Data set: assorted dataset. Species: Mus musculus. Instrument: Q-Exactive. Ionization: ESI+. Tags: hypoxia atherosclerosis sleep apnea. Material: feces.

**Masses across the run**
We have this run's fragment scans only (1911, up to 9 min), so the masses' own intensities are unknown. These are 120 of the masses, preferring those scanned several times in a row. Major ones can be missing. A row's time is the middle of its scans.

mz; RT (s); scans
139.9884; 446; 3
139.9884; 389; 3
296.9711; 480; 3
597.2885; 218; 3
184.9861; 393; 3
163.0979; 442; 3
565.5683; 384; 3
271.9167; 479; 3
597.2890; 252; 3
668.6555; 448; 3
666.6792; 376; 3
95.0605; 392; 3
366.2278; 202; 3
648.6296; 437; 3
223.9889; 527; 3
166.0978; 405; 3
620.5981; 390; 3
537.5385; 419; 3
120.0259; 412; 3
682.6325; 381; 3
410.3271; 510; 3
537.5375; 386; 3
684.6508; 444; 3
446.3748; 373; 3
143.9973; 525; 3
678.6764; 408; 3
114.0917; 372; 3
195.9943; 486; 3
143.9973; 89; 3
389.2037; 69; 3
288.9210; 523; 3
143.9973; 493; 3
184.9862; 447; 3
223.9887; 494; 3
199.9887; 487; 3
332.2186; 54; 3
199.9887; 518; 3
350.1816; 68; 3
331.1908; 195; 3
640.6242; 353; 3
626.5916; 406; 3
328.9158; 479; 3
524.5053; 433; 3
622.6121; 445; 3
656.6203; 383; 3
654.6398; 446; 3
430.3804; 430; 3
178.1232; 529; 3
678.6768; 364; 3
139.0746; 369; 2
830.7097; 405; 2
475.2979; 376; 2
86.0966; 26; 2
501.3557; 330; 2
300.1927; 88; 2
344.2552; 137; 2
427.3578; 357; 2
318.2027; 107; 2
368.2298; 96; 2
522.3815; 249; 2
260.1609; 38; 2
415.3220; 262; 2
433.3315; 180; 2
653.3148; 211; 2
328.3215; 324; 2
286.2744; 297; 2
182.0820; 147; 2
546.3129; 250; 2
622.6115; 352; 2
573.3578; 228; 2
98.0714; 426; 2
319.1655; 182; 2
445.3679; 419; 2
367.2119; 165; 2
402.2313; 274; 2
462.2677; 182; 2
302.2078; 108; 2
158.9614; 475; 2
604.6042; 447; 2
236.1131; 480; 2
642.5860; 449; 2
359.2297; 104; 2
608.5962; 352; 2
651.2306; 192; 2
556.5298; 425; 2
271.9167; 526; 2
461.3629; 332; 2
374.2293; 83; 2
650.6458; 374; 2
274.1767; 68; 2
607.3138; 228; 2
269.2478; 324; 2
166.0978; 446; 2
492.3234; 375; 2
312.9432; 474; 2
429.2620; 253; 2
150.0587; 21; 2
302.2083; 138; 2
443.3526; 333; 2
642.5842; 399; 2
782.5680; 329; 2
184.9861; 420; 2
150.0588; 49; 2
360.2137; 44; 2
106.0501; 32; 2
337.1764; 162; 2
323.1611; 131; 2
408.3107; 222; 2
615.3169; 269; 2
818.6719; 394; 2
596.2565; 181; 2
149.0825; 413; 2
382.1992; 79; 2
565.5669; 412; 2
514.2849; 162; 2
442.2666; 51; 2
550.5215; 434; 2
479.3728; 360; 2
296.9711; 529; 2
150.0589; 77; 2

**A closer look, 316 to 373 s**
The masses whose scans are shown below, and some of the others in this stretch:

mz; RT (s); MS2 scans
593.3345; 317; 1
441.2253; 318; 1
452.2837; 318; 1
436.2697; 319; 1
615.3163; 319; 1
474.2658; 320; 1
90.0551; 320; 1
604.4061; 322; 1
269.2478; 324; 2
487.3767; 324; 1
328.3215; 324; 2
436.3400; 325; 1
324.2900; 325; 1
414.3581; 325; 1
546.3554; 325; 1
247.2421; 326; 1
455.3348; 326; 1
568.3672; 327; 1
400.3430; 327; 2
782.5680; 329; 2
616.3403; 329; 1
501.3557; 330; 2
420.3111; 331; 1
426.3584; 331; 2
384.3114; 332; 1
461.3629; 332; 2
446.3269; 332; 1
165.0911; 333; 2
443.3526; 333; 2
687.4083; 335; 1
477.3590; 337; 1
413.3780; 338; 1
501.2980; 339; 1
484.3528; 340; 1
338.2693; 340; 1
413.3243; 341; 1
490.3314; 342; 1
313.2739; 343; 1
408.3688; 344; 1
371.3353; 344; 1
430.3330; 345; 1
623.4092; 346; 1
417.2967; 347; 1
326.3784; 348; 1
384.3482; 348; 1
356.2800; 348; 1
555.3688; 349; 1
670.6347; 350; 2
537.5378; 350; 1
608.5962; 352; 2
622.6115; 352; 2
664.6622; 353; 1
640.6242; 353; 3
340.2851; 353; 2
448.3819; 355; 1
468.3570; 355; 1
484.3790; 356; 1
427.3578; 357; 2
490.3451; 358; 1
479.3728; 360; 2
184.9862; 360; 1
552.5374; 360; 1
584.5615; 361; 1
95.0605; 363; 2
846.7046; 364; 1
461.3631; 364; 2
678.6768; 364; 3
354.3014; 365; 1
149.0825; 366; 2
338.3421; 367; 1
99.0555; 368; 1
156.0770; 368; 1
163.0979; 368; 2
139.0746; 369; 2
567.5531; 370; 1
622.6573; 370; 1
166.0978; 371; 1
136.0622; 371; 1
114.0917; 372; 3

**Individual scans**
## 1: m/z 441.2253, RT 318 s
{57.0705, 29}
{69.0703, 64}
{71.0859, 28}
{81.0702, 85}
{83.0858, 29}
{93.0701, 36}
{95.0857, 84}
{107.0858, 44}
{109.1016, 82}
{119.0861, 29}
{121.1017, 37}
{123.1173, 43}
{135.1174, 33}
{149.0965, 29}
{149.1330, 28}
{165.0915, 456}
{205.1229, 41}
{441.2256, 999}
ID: C24H34NaO6+; most likely C24H34O6 as [M+Na]+. No structure assigned. Another ion of the same compound would help confirm this. Confidence 0.80.
Peak assignments: 57.0705 C4H9+ | 69.0703 C5H9+ | 71.0859 C5H11+ | 81.0702 C6H9+ | 83.0858 C6H11+ | 93.0701 C7H9+ | 95.0857 C7H11+ | 107.0858 C8H11+ | 109.1016 C8H13+ | 119.0861 C9H11+ | 121.1017 C9H13+ | 123.1173 C9H15+ | 135.1174 C10H15+ | 149.0965 C10H13O+ | 149.1330 C11H17+ | 165.0915 C10H13O2+ | 205.1229 C13H17O2+ | 441.2256 C24H34NaO6+ precursor

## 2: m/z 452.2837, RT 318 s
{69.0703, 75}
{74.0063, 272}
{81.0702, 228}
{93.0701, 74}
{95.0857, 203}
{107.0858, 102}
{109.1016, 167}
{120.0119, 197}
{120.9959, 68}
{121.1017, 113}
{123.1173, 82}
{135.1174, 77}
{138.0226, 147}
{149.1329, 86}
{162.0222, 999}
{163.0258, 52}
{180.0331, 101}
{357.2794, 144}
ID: [M+H]+ of C25H41NO4S; best candidate, uncertain: CC(=O)NC(CS(=O)CC=C(C)CCC=C(C)CCC=C(C)CCC=C(C)C)C(=O)O. Confidence 0.52.
Ranked candidates for C25H41NO4S [M+H]+: CC(=O)NC(CS(=O)CC=C(C)CCC=C(C)CCC=C(C)CCC=C(C)C)C(=O)O: 52% | something else: 48%
Peak assignments: 69.0703 C5H9+ | 74.0063 C2H4NS+ | 81.0702 C6H9+ | 93.0701 C7H9+ | 95.0857 C7H11+ | 107.0858 C8H11+ | 109.1016 C8H13+ | 120.0119 C3H6NO2S+ | 120.9959 C3H5O3S+ | 121.1017 C9H13+ | 123.1173 C9H15+ | 135.1174 C10H15+ | 138.0226 C3H8NO3S+ | 149.1329 C11H17+ | 162.0222 C5H8NO3S+ | 180.0331 C5H10NO4S+ | 357.2794 C24H37O2+ (loss of CH5NO2S)

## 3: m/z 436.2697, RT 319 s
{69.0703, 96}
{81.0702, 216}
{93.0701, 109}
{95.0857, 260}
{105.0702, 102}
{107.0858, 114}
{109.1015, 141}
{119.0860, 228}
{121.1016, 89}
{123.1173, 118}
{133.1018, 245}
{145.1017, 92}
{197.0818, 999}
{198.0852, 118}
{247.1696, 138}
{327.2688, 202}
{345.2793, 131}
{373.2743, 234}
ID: Comes out with scan 1, and together they fit one molecule, C24H34O6, as [M+Na]+ there and [M+NH4]+ here. So this ion is probably C24H38NO6+.
Peak assignments: 69.0703 C5H9+ | 81.0702 C6H9+ | 93.0701 C7H9+ | 95.0857 C7H11+ | 105.0702 C8H9+ | 107.0858 C8H11+ | 109.1015 C8H13+ | 119.0860 C9H11+ | 121.1016 C9H13+ | 123.1173 C9H15+ | 133.1018 C10H13+ | 145.1017 C11H13+ | 197.0818 C10H13O4+ | 247.1696 C16H23O2+ (loss of C8H15NO4) | 327.2688 C23H35O+ (loss of CH3NO5) | 345.2793 C23H37O2+ (loss of CHNO4)

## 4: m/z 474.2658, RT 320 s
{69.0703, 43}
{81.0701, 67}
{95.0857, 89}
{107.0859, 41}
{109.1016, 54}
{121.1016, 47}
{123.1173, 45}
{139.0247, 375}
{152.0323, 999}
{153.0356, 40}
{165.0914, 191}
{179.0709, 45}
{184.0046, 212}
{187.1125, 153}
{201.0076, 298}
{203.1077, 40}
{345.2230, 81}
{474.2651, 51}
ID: Appears at about the same time as scan 2, and the two masses fit one molecule, C25H41NO4S, as [M+H]+ there and [M+Na]+ here. So this ion is probably C25H41NNaO4S+.
Ranked candidates for C25H41NO4S [M+Na]+: CC(=O)NC(CS(=O)CC=C(C)CCC=C(C)CCC=C(C)CCC=C(C)C)C(=O)O: 48% | something else: 52%
Peak assignments: 69.0703 C5H9+ | 81.0701 C6H9+ | 95.0857 C7H11+ | 107.0859 C8H11+ | 109.1016 C8H13+ | 121.1016 C9H13+ | 123.1173 C9H15+ | 152.0323 C5H7NNaO3+ | 165.0914 C10H13O2+ | 179.0709 C10H11O3+ | 184.0046 C5H7NNaO3S+ | 187.1125 C13H15O+ | 203.1077 C13H15O2+ | 345.2230 C20H34NaOS+ (loss of C5H7NO3) | 474.2651 C25H41NNaO4S+ precursor

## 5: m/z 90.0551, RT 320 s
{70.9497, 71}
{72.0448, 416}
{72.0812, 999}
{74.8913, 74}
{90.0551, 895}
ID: C3H8NO2+; most likely C3H7NO2 as [M+H]+. No structure assigned.

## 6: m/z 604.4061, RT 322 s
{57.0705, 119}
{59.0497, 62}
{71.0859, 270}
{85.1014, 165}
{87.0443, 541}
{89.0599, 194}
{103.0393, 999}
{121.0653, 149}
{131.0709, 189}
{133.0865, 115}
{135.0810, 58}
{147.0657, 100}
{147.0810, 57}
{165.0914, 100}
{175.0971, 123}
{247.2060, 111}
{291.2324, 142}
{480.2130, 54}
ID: [M+NH4]+ of C31H54O10; a weak lead is CCCCCCCCCc1ccc(OCCOCCOCCOCCOCCOCCOCCOCC(=O)O)cc1 or something close to it. Confidence 0.52.
Ranked candidates for C31H54O10 [M+NH4]+: CCCCCCCCCc1ccc(OCCOCCOCCOCCOCCOCCOCCOCC(=O)O)cc1: 39% | CCC(C)CCC(CC)c1ccc(OCCOCCOCCOCCOCCOCCOCCOCC(=O)O)cc1: 5% | CCCCCCC(C)(C)c1ccc(OCCOCCOCCOCCOCCOCCOCCOCC(=O)O)cc1 (in silico): 3% | something else: 53%
Peak assignments: 57.0705 C4H9+ | 59.0497 C3H7O+ | 71.0859 C5H11+ | 85.1014 C6H13+ | 87.0443 C4H7O2+ | 89.0599 C4H9O2+ | 103.0393 C4H7O3+ | 121.0653 C8H9O+ | 131.0709 C6H11O3+ | 133.0865 C6H13O3+ | 135.0810 C9H11O+ | 147.0657 C6H11O4+ | 147.0810 C10H11O+ | 165.0914 C10H13O2+ | 175.0971 C8H15O4+ | 247.2060 C17H27O+ | 291.2324 C19H31O2+

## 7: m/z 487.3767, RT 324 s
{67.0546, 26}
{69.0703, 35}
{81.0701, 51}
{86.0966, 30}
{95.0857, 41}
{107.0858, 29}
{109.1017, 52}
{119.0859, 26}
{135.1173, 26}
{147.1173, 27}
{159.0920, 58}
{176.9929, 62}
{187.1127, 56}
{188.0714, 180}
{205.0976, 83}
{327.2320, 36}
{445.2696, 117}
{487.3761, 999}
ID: By mass alone: 159.0920 C10H11N2+, 147.1173 C11H15+, 135.1173 C10H15+, 119.0859 C9H11+, 109.1017 C8H13+, 107.0858 C8H11+, 95.0857 C7H11+, 86.0966 C5H12N+, 81.0701 C6H9+, 69.0703 C5H9+, 67.0546 C5H7+. Often a marker: 159.0920 (tryptophan immonium), 86.0966 (leucine or isoleucine immonium); isomers are possible.

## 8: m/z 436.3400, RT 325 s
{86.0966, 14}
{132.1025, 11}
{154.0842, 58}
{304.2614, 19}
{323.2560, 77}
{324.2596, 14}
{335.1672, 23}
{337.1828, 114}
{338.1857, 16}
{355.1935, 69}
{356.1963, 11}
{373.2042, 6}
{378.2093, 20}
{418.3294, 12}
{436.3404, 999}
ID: Ion formula C24H47NNaO4+; adduct and structure open. Another ion of the same compound would help confirm this.

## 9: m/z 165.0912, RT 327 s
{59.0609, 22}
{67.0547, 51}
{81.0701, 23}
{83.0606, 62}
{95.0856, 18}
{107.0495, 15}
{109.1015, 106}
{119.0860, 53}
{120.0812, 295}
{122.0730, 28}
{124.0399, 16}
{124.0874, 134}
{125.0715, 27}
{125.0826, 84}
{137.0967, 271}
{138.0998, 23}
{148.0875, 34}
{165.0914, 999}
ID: Mass differences fit CO to 137.0967, CH2O2 to 119.0860. By mass alone: 148.0875 C8H10N3+, 137.0967 C9H13O+, 125.0715 C6H9N2O+, 124.0874 C6H10N3+, 120.0812 C8H10N+, 119.0860 C9H11+, 109.1015 C8H13+, 107.0495 C7H7O+, 95.0856 C7H11+, 81.0701 C6H9+, 67.0547 C5H7+, 59.0609 C2H7N2+. Often a marker: 120.0812 (phenylalanine immonium); isomers are possible.

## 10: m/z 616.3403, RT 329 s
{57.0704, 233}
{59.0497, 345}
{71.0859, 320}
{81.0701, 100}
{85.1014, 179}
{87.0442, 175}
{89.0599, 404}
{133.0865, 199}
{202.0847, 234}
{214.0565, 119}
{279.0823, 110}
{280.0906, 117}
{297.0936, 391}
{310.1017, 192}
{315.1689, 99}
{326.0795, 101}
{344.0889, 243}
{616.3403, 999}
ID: By mass alone: 133.0865 C6H13O3+, 89.0599 C4H9O2+, 87.0442 C4H7O2+, 85.1014 C6H13+, 81.0701 C6H9+, 71.0859 C5H11+, 59.0497 C3H7O+, 57.0704 C4H9+. Often a marker: 133.0865 (polyethylene glycol unit), 89.0599 (polyethylene glycol unit); isomers are possible.

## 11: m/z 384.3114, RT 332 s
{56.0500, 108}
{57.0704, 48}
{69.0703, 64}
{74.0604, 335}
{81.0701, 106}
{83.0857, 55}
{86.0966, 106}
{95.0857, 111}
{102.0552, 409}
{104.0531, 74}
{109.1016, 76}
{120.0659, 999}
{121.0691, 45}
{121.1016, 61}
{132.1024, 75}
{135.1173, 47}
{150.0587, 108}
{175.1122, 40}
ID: Ion formula C22H42NO4+; adduct and structure open. Confidence 1.00. Likely class: Carboxylic acids and derivatives.
Peak assignments: 56.0500 C3H6N+ | 57.0704 C4H9+ | 69.0703 C5H9+ | 74.0604 C3H8NO+ | 81.0701 C6H9+ | 83.0857 C6H11+ | 86.0966 C5H12N+ | 95.0857 C7H11+ | 102.0552 C4H8NO2+ | 109.1016 C8H13+ | 120.0659 C4H10NO3+ | 121.1016 C9H13+ | 132.1024 C6H14NO2+ | 135.1173 C10H15+ | 175.1122 C12H15O+

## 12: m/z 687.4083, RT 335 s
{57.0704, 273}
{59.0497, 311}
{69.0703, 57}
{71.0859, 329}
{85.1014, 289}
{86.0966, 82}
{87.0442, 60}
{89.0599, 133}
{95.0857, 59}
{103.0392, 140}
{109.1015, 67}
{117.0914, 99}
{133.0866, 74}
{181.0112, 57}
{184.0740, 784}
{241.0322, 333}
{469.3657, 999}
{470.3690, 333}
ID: By mass alone: 133.0866 C6H13O3+, 117.0914 C6H13O2+, 109.1015 C8H13+, 103.0392 C4H7O3+, 95.0857 C7H11+, 89.0599 C4H9O2+, 87.0442 C4H7O2+, 86.0966 C5H12N+, 85.1014 C6H13+, 71.0859 C5H11+, 69.0703 C5H9+, 59.0497 C3H7O+, 57.0704 C4H9+.

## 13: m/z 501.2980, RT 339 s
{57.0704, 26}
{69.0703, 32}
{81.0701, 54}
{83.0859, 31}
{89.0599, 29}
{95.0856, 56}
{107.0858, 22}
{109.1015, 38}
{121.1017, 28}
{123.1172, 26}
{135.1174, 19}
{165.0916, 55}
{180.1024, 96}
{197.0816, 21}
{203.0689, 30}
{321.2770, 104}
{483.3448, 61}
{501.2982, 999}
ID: Ion formula probably C24H47NaO7P+. Another ion of the same compound would help confirm this. Confidence 0.52.
Peak assignments: 57.0704 C4H9+ | 69.0703 C5H9+ | 81.0701 C6H9+ | 83.0859 C6H11+ | 95.0856 C7H11+ | 107.0858 C8H11+ | 109.1015 C8H13+ | 121.1017 C9H13+ | 123.1172 C9H15+ | 135.1174 C10H15+ | 165.0916 C10H13O2+ | 197.0816 C10H13O4+ | 321.2770 C19H38NaO2+ (loss of C5H9O5P) | 501.2982 C24H47NaO7P+ precursor

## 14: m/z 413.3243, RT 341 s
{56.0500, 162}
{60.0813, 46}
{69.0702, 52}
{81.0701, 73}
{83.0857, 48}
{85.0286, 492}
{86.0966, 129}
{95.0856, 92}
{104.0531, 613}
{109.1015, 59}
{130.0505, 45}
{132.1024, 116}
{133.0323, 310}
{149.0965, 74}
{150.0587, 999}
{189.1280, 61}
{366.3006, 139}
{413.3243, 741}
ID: By mass alone: 149.0965 C10H13O+, 132.1024 C6H14NO2+, 109.1015 C8H13+, 95.0856 C7H11+, 86.0966 C5H12N+, 85.0286 C4H5O2+, 81.0701 C6H9+, 69.0702 C5H9+, 56.0500 C3H6N+. Often a marker: 85.0286 (the acylcarnitine marker); isomers are possible.

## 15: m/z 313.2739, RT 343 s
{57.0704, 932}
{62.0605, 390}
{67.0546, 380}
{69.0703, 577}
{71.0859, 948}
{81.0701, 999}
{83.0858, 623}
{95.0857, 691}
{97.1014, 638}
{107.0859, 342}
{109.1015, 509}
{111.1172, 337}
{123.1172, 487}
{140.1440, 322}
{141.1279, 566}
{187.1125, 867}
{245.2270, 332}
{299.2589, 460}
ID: By mass alone: 141.1279 C9H17O+, 123.1172 C9H15+, 111.1172 C8H15+, 109.1015 C8H13+, 107.0859 C8H11+, 97.1014 C7H13+, 95.0857 C7H11+, 83.0858 C6H11+, 81.0701 C6H9+, 71.0859 C5H11+, 69.0703 C5H9+, 67.0546 C5H7+, 62.0605 C2H8NO+, 57.0704 C4H9+.

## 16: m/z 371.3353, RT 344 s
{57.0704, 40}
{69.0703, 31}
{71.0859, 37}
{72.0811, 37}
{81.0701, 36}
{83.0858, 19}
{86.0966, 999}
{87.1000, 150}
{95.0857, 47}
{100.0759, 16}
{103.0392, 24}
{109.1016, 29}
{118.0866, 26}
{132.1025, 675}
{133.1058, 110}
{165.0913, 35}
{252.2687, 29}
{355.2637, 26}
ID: By mass alone: 132.1025 C6H14NO2+, 86.0966 C5H12N+. Often a marker: 86.0966 (leucine or isoleucine immonium); isomers are possible.

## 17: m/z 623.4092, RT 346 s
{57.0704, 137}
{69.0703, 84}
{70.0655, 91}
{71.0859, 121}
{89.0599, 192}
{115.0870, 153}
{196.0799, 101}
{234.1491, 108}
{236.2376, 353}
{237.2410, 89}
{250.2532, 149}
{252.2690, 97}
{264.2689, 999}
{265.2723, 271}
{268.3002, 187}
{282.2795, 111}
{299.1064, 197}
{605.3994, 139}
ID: Mass differences fit H2O to 605.3994. By mass alone: 115.0870 C5H11N2O+, 89.0599 C4H9O2+, 71.0859 C5H11+, 70.0655 C4H8N+, 69.0703 C5H9+, 57.0704 C4H9+. Often a marker: 89.0599 (polyethylene glycol unit); isomers are possible. Ranked ion formulas (unconfirmed): C34H59N2O6S+, score 0.15.

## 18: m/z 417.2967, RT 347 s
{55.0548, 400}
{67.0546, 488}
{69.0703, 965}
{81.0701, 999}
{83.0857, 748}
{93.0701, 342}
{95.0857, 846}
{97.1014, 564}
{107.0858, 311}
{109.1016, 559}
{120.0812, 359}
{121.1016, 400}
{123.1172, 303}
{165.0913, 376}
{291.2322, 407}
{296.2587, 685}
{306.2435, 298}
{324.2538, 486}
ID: Ranked ion formulas (unconfirmed): C21H41N2O6+, score 0.72. Top candidate: [M+H]+ of C21H40N2O6. Assuming C21H41N2O6+: fragment formulas: 324.2538 C19H34NO3+, 306.2435 C19H32NO2+, 296.2587 C18H34NO2+, 291.2322 C19H31O2+, 165.0913 C10H13O2+, 123.1172 C9H15+, 121.1016 C9H13+, 120.0812 C8H10N+, 109.1016 C8H13+, 107.0858 C8H11+, 97.1014 C7H13+, 95.0857 C7H11+, 93.0701 C7H9+, 83.0857 C6H11+, 81.0701 C6H9+, 69.0703 C5H9+, 67.0546 C5H7+, 55.0548 C4H7+.

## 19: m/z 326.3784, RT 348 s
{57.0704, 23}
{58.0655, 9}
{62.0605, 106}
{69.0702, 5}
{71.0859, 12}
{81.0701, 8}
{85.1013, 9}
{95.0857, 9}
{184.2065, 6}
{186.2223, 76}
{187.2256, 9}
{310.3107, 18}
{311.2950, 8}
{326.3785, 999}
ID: Ion formula C22H48N+; adduct and structure open.

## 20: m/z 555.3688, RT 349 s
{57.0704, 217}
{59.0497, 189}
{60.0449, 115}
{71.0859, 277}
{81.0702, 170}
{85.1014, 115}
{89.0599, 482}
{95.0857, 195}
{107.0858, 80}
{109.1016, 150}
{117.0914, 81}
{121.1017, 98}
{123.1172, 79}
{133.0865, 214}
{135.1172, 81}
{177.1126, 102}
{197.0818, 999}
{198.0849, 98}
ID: Ion formula probably C34H51O6+. Another ion of the same compound would help confirm this. Confidence 0.60.
Peak assignments: 57.0704 C4H9+ | 59.0497 C3H7O+ | 71.0859 C5H11+ | 81.0702 C6H9+ | 85.1014 C6H13+ | 95.0857 C7H11+ | 107.0858 C8H11+ | 109.1016 C8H13+ | 117.0914 C6H13O2+ | 121.1017 C9H13+ | 123.1172 C9H15+ | 135.1172 C10H15+ | 197.0818 C10H13O4+

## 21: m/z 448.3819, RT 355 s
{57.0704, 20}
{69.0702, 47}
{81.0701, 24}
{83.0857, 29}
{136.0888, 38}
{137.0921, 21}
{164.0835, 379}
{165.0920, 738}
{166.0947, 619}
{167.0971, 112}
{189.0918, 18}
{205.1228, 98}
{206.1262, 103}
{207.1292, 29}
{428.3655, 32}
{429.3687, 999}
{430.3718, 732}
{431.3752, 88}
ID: Mass differences fit H2O to 430.3718. By mass alone: 165.0920 C10H13O2+.

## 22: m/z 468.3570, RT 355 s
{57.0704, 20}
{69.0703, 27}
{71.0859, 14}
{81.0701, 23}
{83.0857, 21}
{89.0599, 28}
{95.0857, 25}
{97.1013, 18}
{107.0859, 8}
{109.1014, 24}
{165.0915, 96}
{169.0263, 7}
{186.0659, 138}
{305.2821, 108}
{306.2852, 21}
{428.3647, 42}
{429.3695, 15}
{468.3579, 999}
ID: By mass alone: 109.1014 C8H13+, 107.0859 C8H11+, 97.1013 C7H13+, 95.0857 C7H11+, 89.0599 C4H9O2+, 83.0857 C6H11+, 81.0701 C6H9+, 71.0859 C5H11+, 69.0703 C5H9+, 57.0704 C4H9+. Often a marker: 89.0599 (polyethylene glycol unit); isomers are possible.

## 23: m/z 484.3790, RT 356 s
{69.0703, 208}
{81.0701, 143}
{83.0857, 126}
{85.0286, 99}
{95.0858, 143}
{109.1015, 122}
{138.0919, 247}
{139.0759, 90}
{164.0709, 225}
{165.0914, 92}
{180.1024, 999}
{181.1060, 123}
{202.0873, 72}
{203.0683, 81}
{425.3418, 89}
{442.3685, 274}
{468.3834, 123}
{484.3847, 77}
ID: Mass differences fit C2H2O to 442.3685. Ranked ion formulas (unconfirmed): C31H50NO3+, score 0.87. Assuming C31H50NO3+: fragments: 442.3685 C29H48NO2+, 425.3418 C29H45O2+, 202.0873 C12H12NO2+, 180.1024 C10H14NO2+, 165.0914 C10H13O2+, 164.0709 C9H10NO2+, 139.0759 C8H11O2+, 138.0919 C8H12NO+, 109.1015 C8H13+, 95.0858 C7H11+, 85.0286 C4H5O2+, 83.0857 C6H11+, 81.0701 C6H9+, 69.0703 C5H9+.

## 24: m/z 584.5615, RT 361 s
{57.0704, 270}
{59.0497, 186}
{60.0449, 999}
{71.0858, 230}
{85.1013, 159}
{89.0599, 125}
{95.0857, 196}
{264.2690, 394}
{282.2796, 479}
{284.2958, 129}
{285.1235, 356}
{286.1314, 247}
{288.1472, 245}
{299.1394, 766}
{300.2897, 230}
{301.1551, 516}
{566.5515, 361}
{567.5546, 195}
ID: C36H74NO4+; most likely C36H73NO4 as [M+H]+. No structure assigned. Confidence 0.94.
Peak assignments: 57.0704 C4H9+ | 59.0497 C3H7O+ | 60.0449 C2H6NO+ | 71.0858 C5H11+ | 85.1013 C6H13+ | 95.0857 C7H11+ | 264.2690 C18H34N+ | 282.2796 C18H36NO+ | 284.2958 C18H38NO+ | 300.2897 C18H38NO2+ | 566.5515 C36H72NO3+ (loss of H2O)

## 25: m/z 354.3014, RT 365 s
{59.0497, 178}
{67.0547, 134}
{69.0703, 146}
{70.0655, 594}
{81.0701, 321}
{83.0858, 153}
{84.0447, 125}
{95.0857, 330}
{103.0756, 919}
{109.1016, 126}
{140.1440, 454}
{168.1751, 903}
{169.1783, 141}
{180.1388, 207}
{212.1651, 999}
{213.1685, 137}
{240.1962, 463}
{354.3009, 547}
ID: Ion formula C21H40NO3+; adduct and structure open. This scan alone may not settle the call. Confidence 0.94.
Peak assignments: 59.0497 C3H7O+ | 67.0547 C5H7+ | 69.0703 C5H9+ | 70.0655 C4H8N+ | 81.0701 C6H9+ | 83.0858 C6H11+ | 84.0447 C4H6NO+ | 95.0857 C7H11+ | 103.0756 C5H11O2+ | 109.1016 C8H13+ | 140.1440 C9H18N+ | 168.1751 C11H22N+ (loss of C10H18O3) | 180.1388 C11H18NO+ (loss of C10H22O2) | 212.1651 C12H22NO2+ (loss of C9H18O) | 240.1962 C14H26NO2+ (loss of C7H14O) | 354.3009 C21H40NO3+ precursor

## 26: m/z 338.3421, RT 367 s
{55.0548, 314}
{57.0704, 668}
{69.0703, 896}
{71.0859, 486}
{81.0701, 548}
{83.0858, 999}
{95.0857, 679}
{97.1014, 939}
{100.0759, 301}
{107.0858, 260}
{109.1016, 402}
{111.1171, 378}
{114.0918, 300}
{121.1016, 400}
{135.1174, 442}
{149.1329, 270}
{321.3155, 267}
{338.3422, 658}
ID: C22H44NO+; most likely C22H43NO as [M+H]+. No structure assigned. Confidence 0.93.
Peak assignments: 55.0548 C4H7+ | 57.0704 C4H9+ | 69.0703 C5H9+ | 71.0859 C5H11+ | 81.0701 C6H9+ | 83.0858 C6H11+ | 95.0857 C7H11+ | 97.1014 C7H13+ | 100.0759 C5H10NO+ | 107.0858 C8H11+ | 109.1016 C8H13+ | 111.1171 C8H15+ | 114.0918 C6H12NO+ | 121.1016 C9H13+ | 135.1174 C10H15+ | 149.1329 C11H17+ | 321.3155 C22H41O+ (loss of NH3) | 338.3422 C22H44NO+ precursor

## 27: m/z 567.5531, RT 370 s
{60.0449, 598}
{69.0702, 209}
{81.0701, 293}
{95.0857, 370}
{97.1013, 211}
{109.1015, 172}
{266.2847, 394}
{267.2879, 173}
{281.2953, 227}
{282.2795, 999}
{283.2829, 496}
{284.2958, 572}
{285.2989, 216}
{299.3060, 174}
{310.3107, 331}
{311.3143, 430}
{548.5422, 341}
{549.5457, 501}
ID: Probably Cer 36:1;O2, C36H71NO3, as [M+H]+. The selected precursor is its M+1 isotope peak. Confidence 0.88.

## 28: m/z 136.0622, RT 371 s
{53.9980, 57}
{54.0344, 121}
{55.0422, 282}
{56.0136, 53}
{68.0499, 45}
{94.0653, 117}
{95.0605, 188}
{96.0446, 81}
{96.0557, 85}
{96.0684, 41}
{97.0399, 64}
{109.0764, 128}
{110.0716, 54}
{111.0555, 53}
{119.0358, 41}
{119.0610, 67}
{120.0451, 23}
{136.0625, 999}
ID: Ion formula probably C5H6N5+.

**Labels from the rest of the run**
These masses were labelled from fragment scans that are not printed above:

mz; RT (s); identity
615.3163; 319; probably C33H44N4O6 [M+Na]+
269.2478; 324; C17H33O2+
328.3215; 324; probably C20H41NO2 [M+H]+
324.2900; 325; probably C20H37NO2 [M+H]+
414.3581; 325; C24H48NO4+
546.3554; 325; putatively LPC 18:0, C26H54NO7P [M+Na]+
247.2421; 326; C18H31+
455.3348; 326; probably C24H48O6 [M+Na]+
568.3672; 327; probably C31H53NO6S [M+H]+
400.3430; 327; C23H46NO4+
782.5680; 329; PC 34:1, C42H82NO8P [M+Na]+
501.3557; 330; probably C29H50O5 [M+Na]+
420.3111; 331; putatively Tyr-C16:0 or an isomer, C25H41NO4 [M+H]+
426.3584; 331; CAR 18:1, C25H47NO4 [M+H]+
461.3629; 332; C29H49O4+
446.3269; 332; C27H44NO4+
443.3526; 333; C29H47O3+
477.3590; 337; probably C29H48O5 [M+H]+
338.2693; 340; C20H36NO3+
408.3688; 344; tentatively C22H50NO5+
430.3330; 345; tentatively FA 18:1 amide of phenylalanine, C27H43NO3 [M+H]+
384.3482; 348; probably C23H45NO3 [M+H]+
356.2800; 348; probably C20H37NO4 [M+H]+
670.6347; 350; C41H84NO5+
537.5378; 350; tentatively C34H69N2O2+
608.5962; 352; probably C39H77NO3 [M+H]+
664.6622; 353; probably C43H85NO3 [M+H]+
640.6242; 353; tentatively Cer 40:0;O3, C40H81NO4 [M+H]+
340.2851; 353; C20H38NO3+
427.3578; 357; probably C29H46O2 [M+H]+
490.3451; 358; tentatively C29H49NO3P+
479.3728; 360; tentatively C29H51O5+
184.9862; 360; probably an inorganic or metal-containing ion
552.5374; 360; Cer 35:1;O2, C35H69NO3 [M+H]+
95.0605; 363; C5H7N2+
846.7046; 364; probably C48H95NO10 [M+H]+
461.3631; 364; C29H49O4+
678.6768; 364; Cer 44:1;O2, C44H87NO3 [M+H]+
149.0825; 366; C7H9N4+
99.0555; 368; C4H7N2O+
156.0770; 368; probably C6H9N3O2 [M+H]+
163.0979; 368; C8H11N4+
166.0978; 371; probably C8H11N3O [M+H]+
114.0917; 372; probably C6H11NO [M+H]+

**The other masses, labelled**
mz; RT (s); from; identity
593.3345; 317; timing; probably [M+H]+ of the molecule that gives 615.3163 (C33H44N4O6)
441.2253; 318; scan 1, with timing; probably [M+Na]+ of the molecule that gives 436.2697 (C24H34O6)
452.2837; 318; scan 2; tentatively CC(=O)NC(CS(=O)CC=C(C)CCC=C(C)CCC=C(C)CCC=C(C)C)C(=O)O, C25H41NO4S [M+H]+
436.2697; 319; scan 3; probably C24H34O6 [M+NH4]+
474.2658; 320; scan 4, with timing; probably [M+Na]+ of the molecule that gives 452.2837 (C25H41NO4S)
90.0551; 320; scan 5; probably C3H7NO2 [M+H]+
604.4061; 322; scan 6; tentatively CCCCCCCCCc1ccc(OCCOCCOCCOCCOCCOCCOCCOCC(=O)O)cc1 or an isomer, C31H54O10 [M+NH4]+, usually a lab contaminant
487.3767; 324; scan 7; not assigned
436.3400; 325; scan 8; probably C24H47NNaO4+
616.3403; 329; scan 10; not assigned
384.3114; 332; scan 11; C22H42NO4+
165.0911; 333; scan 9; not assigned
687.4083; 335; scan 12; not assigned
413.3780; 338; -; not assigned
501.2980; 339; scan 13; tentatively C24H47NaO7P+
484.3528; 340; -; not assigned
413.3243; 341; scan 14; not assigned
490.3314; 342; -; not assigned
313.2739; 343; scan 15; not assigned
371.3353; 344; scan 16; not assigned
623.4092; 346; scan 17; not assigned
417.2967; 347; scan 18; not assigned
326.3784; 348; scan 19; probably C22H48N+
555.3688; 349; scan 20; tentatively C34H51O6+
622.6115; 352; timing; probably [M+H-H2O]+ of the molecule that gives 640.6242 (tentatively Cer 40:0;O3)
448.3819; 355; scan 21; not assigned
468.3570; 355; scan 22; not assigned
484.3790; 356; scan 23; not assigned
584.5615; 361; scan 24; probably C36H73NO4 [M+H]+
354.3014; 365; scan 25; probably C21H40NO3+
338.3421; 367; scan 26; probably C22H43NO [M+H]+
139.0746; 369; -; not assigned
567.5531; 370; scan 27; perhaps an isotope peak of C36H72NO3+
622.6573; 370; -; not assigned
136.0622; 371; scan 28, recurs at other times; tentatively C5H6N5+ (perhaps background, or a peak's tail)

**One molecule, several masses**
- At 318 s, 2 masses probably come from one molecule, tentatively CC(=O)NC(CS(=O)CC=C(C)CCC=C(C)CCC=C(C)CCC=C(C)C)C(=O)O (C25H41NO4S): 452.2837 [M+H]+ and 474.2658 [M+Na]+.
- At 319 s, 2 masses probably come from one molecule, C24H34O6: 436.2697 [M+NH4]+ and 441.2253 [M+Na]+.
- At 319 s, 2 masses probably come from one molecule, C33H44N4O6: 615.3163 [M+Na]+ and 593.3345 [M+H]+.
- At 353 s, 2 masses probably come from one molecule, tentatively Cer 40:0;O3 (C40H81NO4): 640.6242 [M+H]+ and 622.6115 [M+H-H2O]+.